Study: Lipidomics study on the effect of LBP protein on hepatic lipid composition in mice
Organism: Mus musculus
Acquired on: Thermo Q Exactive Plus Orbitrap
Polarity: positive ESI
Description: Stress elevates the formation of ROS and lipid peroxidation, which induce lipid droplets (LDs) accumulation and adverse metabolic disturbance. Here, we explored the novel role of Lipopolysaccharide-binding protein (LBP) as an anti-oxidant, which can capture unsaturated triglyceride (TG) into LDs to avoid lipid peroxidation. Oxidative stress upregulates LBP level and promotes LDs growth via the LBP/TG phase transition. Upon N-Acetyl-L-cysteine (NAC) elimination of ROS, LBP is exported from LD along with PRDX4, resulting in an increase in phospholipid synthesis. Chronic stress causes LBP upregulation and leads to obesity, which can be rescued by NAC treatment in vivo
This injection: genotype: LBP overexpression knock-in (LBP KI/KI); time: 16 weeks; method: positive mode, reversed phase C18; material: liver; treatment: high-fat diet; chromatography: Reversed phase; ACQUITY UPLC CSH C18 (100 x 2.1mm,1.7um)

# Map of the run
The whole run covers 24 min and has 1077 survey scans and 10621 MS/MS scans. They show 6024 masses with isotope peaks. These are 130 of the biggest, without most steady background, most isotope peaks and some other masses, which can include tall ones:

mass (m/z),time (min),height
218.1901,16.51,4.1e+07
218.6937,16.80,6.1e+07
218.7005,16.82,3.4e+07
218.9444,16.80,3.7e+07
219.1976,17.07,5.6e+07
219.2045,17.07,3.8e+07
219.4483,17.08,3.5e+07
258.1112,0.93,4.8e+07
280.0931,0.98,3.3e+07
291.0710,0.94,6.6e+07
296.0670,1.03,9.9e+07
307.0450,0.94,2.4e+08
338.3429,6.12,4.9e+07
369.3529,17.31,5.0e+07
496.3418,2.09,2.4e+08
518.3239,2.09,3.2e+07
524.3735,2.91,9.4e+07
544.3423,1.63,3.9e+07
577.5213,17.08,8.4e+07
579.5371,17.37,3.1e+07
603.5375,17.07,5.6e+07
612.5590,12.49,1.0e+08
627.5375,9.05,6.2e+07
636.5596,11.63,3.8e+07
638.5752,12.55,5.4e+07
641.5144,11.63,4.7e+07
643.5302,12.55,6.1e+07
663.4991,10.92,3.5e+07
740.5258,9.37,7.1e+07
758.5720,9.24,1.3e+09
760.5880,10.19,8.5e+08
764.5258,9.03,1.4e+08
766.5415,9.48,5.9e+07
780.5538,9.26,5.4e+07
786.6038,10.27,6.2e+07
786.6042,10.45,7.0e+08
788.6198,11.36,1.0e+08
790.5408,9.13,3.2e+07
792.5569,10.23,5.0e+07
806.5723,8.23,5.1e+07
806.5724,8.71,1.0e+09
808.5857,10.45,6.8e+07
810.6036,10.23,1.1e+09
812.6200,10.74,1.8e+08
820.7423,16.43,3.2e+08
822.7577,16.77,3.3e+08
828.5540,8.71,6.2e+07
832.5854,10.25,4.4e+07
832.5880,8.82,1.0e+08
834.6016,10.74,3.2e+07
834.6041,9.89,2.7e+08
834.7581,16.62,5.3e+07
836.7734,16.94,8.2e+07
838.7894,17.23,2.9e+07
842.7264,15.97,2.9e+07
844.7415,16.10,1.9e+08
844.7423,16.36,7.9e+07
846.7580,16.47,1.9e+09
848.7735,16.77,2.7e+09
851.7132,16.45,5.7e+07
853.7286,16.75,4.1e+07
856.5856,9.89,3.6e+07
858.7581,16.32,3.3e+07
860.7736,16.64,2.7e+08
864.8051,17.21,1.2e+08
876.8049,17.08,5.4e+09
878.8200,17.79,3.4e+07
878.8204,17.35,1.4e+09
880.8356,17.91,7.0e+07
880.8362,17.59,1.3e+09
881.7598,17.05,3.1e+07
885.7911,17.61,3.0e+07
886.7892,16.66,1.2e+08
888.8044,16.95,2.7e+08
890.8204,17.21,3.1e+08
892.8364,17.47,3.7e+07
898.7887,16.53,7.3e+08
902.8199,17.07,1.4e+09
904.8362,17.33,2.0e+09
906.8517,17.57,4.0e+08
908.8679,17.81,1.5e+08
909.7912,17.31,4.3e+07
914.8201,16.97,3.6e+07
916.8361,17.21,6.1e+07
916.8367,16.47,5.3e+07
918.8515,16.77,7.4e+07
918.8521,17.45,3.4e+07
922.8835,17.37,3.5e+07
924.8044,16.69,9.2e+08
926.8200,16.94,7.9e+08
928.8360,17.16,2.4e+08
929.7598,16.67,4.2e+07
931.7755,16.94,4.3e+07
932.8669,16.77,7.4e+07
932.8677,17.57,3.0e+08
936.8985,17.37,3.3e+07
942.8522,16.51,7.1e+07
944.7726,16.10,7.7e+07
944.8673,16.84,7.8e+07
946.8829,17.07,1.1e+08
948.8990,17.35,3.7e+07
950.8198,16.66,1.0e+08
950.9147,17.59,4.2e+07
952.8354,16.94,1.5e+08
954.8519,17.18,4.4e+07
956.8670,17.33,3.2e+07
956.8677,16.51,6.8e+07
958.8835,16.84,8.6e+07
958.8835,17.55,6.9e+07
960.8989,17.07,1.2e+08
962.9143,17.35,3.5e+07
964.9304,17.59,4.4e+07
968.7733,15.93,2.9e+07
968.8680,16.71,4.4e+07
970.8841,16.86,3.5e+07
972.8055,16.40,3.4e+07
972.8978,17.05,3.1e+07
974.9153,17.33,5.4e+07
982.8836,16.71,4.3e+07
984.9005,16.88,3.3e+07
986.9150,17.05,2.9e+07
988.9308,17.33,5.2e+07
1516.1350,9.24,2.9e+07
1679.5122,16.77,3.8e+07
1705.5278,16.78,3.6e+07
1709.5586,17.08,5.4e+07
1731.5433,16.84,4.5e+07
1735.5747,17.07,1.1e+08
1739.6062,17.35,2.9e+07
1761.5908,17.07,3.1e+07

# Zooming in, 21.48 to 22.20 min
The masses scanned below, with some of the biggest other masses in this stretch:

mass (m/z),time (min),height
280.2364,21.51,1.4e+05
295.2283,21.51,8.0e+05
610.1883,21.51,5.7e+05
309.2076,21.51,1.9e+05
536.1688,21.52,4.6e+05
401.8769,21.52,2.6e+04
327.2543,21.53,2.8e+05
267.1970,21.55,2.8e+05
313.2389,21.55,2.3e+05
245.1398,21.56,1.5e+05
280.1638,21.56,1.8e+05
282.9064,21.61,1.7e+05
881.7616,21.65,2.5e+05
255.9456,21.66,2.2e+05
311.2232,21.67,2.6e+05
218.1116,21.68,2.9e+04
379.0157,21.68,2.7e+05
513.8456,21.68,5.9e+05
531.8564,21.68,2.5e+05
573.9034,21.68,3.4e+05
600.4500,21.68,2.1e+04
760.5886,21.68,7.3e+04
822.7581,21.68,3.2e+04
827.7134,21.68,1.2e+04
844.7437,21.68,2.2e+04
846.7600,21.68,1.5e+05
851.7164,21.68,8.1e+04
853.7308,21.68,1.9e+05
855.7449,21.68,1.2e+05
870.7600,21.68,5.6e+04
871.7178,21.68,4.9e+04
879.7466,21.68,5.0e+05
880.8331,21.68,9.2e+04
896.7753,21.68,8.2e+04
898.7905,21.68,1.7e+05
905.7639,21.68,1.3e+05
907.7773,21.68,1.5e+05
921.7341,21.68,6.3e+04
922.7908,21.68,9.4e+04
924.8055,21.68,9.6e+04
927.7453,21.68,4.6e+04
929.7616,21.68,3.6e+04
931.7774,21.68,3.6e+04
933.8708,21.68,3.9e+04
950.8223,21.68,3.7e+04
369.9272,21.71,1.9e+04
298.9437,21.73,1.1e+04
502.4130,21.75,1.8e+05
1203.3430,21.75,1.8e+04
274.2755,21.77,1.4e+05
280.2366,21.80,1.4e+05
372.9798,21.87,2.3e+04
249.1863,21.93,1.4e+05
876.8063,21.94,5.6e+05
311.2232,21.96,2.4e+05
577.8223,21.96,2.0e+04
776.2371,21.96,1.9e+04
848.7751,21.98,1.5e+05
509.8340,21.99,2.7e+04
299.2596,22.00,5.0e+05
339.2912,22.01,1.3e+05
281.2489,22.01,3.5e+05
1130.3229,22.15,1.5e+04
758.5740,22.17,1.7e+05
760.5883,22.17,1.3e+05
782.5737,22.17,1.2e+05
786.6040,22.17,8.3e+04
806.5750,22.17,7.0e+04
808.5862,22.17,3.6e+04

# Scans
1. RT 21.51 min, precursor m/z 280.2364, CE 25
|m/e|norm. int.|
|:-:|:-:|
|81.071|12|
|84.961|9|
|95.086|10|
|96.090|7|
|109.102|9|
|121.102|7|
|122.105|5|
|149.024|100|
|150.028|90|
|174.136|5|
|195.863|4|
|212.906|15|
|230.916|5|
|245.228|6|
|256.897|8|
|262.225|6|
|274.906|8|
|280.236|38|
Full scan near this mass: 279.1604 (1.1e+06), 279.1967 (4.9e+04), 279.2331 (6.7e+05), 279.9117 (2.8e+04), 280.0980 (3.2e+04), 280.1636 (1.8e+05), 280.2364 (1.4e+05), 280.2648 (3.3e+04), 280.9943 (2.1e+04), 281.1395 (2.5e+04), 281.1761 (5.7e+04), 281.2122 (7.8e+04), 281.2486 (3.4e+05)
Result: The ion is C18H31O2+. What was isolated is the M+1 isotope of that ion. The spectrum may be mixed.

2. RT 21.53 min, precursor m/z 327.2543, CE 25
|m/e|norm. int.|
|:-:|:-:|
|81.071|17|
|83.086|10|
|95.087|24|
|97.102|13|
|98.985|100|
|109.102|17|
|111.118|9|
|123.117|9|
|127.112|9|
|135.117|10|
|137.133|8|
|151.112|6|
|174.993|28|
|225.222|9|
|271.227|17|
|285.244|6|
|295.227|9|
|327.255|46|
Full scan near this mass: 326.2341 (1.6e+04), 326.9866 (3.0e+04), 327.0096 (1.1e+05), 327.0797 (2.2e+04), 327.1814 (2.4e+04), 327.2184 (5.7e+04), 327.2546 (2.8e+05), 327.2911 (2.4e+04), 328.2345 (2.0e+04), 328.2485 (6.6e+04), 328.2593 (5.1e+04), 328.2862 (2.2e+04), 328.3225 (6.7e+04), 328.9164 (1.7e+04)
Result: The ion is C19H35O4+. A better scan would help confirm this. The spectrum may be mixed.

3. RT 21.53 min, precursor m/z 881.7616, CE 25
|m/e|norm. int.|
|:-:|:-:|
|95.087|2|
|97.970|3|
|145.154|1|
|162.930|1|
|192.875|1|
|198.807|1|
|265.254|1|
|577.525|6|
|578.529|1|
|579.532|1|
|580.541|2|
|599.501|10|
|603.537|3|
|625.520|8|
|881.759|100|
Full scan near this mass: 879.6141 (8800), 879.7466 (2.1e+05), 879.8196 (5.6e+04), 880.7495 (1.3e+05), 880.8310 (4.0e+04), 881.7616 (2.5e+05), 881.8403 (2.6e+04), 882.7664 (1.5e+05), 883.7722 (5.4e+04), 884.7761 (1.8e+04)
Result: The ion is C55H102NaO6+. A better scan would help confirm this.

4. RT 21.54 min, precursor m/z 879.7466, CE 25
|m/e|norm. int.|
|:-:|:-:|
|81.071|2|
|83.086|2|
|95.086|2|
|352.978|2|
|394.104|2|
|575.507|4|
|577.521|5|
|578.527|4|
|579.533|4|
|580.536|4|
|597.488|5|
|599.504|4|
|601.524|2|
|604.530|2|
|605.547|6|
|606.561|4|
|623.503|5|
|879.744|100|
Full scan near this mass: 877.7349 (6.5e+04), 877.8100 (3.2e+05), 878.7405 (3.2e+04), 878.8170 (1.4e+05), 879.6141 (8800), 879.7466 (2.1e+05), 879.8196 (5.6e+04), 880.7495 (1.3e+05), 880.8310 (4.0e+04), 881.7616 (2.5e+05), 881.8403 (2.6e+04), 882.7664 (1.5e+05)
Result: The ion is C55H100NaO6+. A better scan would help confirm this.

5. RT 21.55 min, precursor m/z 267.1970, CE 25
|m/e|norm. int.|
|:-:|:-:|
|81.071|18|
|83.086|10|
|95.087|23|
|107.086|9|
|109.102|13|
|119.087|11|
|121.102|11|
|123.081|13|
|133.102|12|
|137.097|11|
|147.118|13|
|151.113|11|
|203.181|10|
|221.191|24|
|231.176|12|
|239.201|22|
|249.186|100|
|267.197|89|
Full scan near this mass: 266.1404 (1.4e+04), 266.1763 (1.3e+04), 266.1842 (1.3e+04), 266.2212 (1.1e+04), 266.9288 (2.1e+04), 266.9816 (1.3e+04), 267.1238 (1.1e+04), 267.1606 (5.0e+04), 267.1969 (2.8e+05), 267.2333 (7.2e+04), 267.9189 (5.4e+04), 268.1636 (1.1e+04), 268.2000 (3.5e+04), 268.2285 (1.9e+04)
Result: The ion is C16H27O3+.
Peaks:
81.071 C6H9+
83.086 C6H11+
95.087 C7H11+
107.086 C8H11+
109.102 C8H13+
119.087 C9H11+
123.081 C8H11O+
133.102 C10H13+
137.097 C9H13O+
147.118 C11H15+
151.113 C10H15O+
203.181 C15H23+
231.176 C16H23O+
267.197 C16H27O3+ precursor

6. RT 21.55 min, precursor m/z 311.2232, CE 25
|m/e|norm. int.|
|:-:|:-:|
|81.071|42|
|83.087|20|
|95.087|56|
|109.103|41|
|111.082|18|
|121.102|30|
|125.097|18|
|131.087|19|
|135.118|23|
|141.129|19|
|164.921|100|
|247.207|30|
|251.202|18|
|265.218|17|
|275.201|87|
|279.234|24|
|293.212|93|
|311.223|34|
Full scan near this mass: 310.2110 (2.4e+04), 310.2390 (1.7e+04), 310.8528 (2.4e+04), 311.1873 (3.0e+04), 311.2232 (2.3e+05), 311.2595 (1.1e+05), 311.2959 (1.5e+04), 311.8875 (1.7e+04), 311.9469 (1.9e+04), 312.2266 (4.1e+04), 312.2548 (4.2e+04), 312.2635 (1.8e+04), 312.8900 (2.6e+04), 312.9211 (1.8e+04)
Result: The ion is C18H31O4+.
Peaks:
81.071 C6H9+
83.087 C6H11+
95.087 C7H11+
109.103 C8H13+
111.082 C7H11O+
125.097 C8H13O+
131.087 C10H11+
135.118 C10H15+
141.129 C9H17O+
247.207 C17H27O+
251.202 C16H27O2+
265.218 C17H29O2+
311.223 C18H31O4+ precursor

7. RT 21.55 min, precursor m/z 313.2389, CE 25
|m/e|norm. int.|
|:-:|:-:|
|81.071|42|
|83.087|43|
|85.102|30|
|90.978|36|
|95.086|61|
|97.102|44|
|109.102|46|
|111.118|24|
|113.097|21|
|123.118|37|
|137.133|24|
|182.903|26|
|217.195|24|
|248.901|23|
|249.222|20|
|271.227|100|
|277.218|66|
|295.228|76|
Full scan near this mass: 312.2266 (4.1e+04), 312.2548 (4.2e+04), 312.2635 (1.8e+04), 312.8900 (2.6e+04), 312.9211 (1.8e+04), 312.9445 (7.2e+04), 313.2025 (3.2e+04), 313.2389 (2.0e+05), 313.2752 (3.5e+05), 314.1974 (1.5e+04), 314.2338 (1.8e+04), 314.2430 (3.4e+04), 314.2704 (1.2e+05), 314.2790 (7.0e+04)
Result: The ion is C18H33O4+. The spectrum may be mixed.
Peaks:
81.071 C6H9+
83.087 C6H11+
85.102 C6H13+
95.086 C7H11+
97.102 C7H13+
109.102 C8H13+
111.118 C8H15+
113.097 C7H13O+
123.118 C9H15+
137.133 C10H17+
277.218 C18H29O2+
295.228 C18H31O3+

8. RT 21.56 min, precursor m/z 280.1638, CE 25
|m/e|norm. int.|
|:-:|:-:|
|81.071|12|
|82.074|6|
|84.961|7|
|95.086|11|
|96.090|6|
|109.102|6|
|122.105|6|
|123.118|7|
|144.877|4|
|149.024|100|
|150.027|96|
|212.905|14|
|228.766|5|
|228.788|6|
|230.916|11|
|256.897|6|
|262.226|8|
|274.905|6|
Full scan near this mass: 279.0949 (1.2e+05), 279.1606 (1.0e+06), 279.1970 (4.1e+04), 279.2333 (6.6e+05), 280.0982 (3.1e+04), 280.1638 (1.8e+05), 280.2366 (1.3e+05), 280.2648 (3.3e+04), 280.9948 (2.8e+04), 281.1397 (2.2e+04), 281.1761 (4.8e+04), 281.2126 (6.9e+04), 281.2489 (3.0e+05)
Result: Tentatively Butyl isobutyl phthalate, CCCCOC(=O)c1ccccc1C(=O)OCC(C)C or a related isomer (C16H22O4, [M+H]+). What was isolated is the M+1 isotope of that ion. The spectrum may be mixed.

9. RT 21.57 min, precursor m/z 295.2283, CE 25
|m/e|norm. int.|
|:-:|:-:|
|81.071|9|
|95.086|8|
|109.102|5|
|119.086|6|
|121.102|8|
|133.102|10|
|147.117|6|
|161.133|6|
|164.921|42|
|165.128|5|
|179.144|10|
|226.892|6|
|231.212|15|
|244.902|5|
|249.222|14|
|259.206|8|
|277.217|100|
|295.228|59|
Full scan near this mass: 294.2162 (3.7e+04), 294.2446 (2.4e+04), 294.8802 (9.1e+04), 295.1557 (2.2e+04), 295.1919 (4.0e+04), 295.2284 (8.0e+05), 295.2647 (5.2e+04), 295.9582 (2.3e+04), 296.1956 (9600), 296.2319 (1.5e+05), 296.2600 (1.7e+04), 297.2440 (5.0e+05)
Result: The ion is C18H31O3+.

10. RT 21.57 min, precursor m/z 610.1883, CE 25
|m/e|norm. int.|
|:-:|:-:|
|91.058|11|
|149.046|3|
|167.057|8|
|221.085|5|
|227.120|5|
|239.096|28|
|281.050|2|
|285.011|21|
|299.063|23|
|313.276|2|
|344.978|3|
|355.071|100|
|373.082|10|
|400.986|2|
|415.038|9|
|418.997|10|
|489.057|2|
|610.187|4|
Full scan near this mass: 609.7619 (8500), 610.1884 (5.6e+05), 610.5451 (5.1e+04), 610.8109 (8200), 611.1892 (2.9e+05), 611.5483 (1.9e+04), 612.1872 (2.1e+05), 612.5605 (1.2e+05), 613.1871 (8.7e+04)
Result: Reads as siloxane background ion.

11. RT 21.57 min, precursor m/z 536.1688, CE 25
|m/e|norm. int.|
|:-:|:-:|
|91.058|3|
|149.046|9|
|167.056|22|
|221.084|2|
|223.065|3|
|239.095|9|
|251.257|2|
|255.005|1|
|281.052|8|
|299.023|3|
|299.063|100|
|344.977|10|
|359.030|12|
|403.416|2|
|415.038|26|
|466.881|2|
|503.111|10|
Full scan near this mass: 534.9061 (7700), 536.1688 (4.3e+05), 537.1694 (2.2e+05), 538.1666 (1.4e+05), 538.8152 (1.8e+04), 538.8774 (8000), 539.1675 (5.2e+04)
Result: Reads as siloxane background ion.

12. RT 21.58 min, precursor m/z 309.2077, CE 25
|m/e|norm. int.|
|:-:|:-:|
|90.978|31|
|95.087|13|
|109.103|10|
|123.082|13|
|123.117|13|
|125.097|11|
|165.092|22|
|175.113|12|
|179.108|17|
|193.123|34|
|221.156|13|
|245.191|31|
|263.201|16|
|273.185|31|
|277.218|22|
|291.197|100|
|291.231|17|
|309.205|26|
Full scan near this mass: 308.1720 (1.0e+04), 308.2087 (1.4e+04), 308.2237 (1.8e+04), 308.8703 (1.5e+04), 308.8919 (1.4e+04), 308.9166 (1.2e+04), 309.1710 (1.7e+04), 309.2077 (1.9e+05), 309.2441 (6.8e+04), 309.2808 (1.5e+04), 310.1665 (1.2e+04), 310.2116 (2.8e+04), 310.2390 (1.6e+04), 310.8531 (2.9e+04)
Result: The ion is C18H29O4+.

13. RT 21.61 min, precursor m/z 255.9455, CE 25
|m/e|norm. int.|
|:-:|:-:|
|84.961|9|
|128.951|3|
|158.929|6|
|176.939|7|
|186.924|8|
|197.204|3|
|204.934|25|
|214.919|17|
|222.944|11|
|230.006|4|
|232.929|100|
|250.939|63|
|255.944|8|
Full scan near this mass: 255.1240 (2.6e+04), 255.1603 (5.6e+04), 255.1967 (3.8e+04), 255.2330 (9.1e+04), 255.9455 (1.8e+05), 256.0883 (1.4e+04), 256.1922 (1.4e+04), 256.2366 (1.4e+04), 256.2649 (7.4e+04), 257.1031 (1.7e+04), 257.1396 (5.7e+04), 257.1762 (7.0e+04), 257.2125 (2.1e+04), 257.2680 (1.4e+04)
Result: Reads as inorganic or metal-containing ion.

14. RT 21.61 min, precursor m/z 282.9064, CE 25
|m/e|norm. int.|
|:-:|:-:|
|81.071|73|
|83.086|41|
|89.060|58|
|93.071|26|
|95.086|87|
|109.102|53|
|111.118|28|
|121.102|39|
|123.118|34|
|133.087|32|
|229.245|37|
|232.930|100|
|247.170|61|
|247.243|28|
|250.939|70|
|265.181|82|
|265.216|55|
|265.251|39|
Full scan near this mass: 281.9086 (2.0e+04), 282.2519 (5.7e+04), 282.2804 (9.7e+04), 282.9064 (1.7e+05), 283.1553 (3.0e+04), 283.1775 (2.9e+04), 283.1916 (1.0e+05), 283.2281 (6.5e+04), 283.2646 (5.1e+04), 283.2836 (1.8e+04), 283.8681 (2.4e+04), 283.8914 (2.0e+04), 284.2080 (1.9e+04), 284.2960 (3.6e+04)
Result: Fragments with one fitting formula: 81.071 C6H9+. The spectrum may be mixed.

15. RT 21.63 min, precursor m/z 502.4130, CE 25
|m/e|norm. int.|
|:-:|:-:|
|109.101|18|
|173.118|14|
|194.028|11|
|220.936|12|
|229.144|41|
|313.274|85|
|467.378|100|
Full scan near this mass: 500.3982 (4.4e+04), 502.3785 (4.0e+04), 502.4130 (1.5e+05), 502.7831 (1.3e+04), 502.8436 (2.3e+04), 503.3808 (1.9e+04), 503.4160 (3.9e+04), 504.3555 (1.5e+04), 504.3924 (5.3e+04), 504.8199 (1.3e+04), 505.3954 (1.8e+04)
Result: Losses from the precursor: H2O + NH3 to 467.378. Fragments with one fitting formula: 109.101 C8H13+.

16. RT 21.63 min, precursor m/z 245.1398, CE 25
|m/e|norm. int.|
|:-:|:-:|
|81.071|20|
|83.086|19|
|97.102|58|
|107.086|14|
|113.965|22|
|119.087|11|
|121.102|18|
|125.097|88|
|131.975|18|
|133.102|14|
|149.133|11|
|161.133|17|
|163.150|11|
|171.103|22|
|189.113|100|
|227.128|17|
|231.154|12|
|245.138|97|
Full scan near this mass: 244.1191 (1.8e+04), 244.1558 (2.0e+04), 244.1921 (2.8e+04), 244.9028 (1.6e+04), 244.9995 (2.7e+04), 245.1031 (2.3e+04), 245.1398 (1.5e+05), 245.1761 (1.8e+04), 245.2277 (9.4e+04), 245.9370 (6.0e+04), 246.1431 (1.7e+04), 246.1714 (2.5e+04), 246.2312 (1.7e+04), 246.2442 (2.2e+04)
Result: Fragments with one fitting formula: 171.103 C9H15O3+, 125.097 C8H13O+, 107.086 C8H11+, 97.102 C7H13+, 83.086 C6H11+, 81.071 C6H9+. The spectrum may be mixed.

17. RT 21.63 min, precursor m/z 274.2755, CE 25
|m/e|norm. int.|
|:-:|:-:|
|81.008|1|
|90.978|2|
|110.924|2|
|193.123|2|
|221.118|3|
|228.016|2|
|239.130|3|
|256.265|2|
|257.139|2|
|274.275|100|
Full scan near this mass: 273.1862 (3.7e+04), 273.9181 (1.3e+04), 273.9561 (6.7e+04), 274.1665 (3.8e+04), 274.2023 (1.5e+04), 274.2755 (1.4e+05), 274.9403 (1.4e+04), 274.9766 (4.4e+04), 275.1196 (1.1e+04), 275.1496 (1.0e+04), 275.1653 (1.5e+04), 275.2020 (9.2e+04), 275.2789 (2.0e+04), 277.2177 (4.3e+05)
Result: Tentative composition C16H36NO2+. The spectrum may be mixed.

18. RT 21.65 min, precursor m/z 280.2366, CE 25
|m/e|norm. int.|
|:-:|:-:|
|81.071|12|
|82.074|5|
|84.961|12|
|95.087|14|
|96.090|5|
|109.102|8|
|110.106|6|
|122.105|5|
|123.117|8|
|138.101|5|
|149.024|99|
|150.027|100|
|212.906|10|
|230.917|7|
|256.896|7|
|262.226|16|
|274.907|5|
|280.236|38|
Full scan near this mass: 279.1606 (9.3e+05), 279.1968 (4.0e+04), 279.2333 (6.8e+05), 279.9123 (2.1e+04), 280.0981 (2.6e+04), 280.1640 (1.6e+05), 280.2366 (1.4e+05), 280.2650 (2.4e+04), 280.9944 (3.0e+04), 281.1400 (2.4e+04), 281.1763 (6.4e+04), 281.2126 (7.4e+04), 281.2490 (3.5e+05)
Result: The ion is C18H31O2+. What was isolated is the M+1 isotope of that ion. The spectrum may be mixed.

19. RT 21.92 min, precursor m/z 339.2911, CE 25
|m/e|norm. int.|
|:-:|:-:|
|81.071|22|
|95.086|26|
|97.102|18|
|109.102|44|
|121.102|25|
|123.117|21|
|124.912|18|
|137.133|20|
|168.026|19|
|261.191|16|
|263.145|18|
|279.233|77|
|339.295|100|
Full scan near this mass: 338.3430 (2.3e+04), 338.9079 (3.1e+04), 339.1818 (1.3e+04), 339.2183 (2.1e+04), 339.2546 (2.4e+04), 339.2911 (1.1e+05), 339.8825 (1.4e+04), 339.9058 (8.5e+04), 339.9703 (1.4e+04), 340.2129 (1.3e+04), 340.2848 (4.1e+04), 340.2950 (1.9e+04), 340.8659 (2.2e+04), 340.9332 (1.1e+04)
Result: Fragments with one fitting formula: 137.133 C10H17+, 123.117 C9H15+, 109.102 C8H13+, 97.102 C7H13+, 95.086 C7H11+, 81.071 C6H9+.

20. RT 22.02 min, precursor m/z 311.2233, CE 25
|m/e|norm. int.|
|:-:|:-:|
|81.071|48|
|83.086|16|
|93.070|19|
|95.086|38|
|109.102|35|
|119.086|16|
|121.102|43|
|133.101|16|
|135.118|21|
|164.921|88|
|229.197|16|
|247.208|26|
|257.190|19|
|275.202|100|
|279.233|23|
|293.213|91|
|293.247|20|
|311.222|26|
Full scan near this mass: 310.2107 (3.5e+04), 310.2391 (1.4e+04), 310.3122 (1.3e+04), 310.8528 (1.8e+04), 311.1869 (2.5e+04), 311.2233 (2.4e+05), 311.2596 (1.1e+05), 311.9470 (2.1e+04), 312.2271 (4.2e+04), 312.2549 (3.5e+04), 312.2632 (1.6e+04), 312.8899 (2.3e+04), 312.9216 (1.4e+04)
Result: The ion is C18H31O4+.
Peaks:
81.071 C6H9+
83.086 C6H11+
93.070 C7H9+
95.086 C7H11+
109.102 C8H13+
119.086 C9H11+
135.118 C10H15+
229.197 C17H25+
247.208 C17H27O+
275.202 C18H27O2+
293.213 C18H29O3+
311.222 C18H31O4+ precursor

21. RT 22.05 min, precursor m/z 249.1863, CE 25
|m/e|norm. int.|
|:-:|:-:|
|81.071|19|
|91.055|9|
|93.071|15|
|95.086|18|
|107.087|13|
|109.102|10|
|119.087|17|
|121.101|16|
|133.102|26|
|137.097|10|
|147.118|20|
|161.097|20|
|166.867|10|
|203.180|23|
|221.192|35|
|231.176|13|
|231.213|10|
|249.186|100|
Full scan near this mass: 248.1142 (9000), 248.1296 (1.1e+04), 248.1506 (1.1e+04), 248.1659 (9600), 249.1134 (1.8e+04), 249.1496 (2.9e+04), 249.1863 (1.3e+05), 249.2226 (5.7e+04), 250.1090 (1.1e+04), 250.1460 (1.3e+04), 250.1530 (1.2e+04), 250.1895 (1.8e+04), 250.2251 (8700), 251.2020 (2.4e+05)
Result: The ion is C16H25O2+.
Peaks:
81.071 C6H9+
91.055 C7H7+
93.071 C7H9+
95.086 C7H11+
107.087 C8H11+
109.102 C8H13+
119.087 C9H11+
133.102 C10H13+
137.097 C9H13O+
147.118 C11H15+
161.097 C11H13O+
203.180 C15H23+
221.192 C15H25O+
231.176 C16H23O+
249.186 C16H25O2+ precursor

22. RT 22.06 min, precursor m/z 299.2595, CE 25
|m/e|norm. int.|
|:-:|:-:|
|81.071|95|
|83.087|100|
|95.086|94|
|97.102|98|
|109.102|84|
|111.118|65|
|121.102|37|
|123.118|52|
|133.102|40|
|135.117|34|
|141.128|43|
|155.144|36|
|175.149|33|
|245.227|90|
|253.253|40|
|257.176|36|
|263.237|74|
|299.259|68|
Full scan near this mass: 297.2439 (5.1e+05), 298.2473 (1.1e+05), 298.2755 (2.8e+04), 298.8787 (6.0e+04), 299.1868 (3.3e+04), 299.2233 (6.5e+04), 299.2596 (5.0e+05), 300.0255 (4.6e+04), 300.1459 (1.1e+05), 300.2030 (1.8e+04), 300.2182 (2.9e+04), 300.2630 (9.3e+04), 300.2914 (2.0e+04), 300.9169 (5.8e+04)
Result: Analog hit: FA 18:2 | [M+H]+ | delta +18.0106 | +H2O. That gives C18H35O3+. Likely change: water added: a hydrated form, or a less dehydrated ion of the same compound. Treat the relationship as a lead only.
Peaks:
81.071 C6H9+
83.087 C6H11+
95.086 C7H11+
97.102 C7H13+
109.102 C8H13+
111.118 C8H15+
123.118 C9H15+
133.102 C10H13+
135.117 C10H15+
141.128 C9H17O+
155.144 C10H19O+
299.259 C18H35O3+ precursor

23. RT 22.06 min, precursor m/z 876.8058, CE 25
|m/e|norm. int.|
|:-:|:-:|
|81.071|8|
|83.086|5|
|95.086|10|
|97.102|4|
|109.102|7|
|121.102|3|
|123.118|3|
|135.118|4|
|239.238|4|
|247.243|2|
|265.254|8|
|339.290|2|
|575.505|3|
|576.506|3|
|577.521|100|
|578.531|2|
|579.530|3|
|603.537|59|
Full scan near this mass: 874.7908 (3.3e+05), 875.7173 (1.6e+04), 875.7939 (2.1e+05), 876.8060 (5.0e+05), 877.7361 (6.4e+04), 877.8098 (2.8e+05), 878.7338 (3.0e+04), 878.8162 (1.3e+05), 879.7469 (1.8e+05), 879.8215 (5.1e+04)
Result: Level 3: TG 52:2 | C55H102O6 | [M+NH4]+. Only the total of carbons and double bonds is known.
Peaks:
81.071 C6H9+
83.086 C6H11+
95.086 C7H11+
97.102 C7H13+
109.102 C8H13+
265.254 C18H33O+
603.537 C39H71O4+

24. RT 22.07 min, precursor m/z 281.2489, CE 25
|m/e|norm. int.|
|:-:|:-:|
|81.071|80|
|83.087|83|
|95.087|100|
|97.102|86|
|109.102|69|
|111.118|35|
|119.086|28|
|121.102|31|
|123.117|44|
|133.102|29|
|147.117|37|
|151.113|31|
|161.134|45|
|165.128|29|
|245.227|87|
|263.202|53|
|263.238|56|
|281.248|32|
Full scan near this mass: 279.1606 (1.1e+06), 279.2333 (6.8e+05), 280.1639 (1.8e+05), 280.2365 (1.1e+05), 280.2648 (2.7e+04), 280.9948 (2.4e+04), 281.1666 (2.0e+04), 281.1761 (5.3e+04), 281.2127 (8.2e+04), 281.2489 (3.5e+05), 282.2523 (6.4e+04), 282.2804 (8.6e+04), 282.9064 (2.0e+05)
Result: The ion is C18H33O2+.
Peaks:
81.071 C6H9+
83.087 C6H11+
95.087 C7H11+
97.102 C7H13+
109.102 C8H13+
111.118 C8H15+
119.086 C9H11+
123.117 C9H15+
133.102 C10H13+
147.117 C11H15+
151.113 C10H15O+
165.128 C11H17O+
281.248 C18H33O2+ precursor

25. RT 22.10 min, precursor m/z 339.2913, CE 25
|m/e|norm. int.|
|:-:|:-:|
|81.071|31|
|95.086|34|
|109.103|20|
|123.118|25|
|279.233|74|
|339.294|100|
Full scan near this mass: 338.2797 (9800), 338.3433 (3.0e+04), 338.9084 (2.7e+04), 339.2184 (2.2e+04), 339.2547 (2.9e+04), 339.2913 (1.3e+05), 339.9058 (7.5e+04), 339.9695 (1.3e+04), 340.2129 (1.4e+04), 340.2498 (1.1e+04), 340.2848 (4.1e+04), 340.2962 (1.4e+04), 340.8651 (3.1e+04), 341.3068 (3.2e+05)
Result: The ion is C21H39O3+. Possibly formed in the source.
Peaks:
81.071 C6H9+
95.086 C7H11+
109.103 C8H13+
123.118 C9H15+
279.233 C18H31O2+
339.294 C21H39O3+ precursor

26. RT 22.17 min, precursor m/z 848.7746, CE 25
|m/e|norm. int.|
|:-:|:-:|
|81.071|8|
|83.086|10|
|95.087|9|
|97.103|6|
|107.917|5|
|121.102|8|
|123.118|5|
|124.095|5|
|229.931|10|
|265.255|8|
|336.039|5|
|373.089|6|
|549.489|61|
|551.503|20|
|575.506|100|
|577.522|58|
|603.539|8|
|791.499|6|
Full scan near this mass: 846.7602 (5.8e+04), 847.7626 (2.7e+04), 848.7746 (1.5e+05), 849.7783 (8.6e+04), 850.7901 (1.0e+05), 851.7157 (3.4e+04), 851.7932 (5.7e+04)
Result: Level 3: TG 50:2 | C53H98O6 | [M+NH4]+. Sum composition; the individual chains are not resolved.
Peaks:
81.071 C6H9+
83.086 C6H11+
95.087 C7H11+
97.103 C7H13+
123.118 C9H15+
265.255 C18H33O+
575.506 C37H67O4+
577.522 C37H69O4+
603.539 C39H71O4+

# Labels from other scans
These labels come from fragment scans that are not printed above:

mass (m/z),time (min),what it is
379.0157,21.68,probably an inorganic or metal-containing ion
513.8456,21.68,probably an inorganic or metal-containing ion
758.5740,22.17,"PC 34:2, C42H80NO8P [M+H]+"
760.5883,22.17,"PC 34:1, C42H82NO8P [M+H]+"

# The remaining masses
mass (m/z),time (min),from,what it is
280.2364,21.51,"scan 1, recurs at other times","perhaps an isotope peak of C18H31O2+ (perhaps background, or a peak's tail)"
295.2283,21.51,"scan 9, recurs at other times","probably C18H31O3+ (perhaps background, or a peak's tail)"
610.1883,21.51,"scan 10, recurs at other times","probably a siloxane background ion (perhaps background, or a peak's tail)"
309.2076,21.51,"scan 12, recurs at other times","probably C18H29O4+ (perhaps background, or a peak's tail)"
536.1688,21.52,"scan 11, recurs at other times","probably a siloxane background ion (perhaps background, or a peak's tail)"
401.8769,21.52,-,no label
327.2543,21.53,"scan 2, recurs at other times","probably C19H35O4+ (the spectrum may be mixed) (perhaps background, or a peak's tail)"
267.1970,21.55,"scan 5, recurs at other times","C16H27O3+ (perhaps background, or a peak's tail)"
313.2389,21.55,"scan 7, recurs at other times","C18H33O4+ (the spectrum may be mixed) (perhaps background, or a peak's tail)"
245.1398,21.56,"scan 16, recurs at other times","no label (perhaps background, or a peak's tail)"
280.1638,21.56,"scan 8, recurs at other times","perhaps an isotope peak of C16H23O4+ (perhaps background, or a peak's tail)"
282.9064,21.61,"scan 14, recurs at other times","no label (perhaps background, or a peak's tail)"
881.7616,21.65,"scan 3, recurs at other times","probably C55H102NaO6+ (perhaps background, or a peak's tail)"
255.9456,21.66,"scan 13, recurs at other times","probably an inorganic or metal-containing ion (perhaps background, or a peak's tail)"
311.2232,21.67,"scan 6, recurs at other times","C18H31O4+ (perhaps background, or a peak's tail)"
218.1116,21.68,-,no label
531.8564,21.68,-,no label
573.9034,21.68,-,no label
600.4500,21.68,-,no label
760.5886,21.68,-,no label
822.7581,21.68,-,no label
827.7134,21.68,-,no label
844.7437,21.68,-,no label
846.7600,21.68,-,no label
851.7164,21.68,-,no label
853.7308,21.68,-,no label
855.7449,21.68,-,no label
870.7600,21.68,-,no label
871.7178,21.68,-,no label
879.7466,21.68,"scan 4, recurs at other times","probably C55H100NaO6+ (perhaps background, or a peak's tail)"
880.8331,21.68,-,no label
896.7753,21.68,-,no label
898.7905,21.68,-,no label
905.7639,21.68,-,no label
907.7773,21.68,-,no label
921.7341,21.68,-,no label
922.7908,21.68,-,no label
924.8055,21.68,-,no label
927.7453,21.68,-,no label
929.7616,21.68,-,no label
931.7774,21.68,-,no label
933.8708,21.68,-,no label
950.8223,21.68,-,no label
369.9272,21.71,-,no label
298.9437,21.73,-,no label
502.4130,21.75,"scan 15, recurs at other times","no label (perhaps background, or a peak's tail)"
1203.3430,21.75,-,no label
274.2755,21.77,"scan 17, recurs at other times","tentatively C16H36NO2+ (the spectrum may be mixed) (perhaps background, or a peak's tail)"
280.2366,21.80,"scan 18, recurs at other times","perhaps an isotope peak of C18H31O2+ (perhaps background, or a peak's tail)"
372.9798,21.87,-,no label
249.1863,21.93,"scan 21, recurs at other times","C16H25O2+ (perhaps background, or a peak's tail)"
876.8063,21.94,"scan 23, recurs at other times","TG 52:2, C55H102O6 [M+NH4]+ (perhaps background, or a peak's tail)"
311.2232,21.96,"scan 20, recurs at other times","C18H31O4+ (perhaps background, or a peak's tail)"
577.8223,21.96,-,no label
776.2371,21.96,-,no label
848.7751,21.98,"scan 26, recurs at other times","TG 50:2, C53H98O6 [M+NH4]+ (perhaps background, or a peak's tail)"
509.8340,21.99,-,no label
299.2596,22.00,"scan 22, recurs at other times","C18H35O3+ (perhaps background, or a peak's tail)"
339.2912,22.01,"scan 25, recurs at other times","C21H39O3+ (perhaps background, or a peak's tail)"
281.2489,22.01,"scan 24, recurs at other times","C18H33O2+ (perhaps background, or a peak's tail)"
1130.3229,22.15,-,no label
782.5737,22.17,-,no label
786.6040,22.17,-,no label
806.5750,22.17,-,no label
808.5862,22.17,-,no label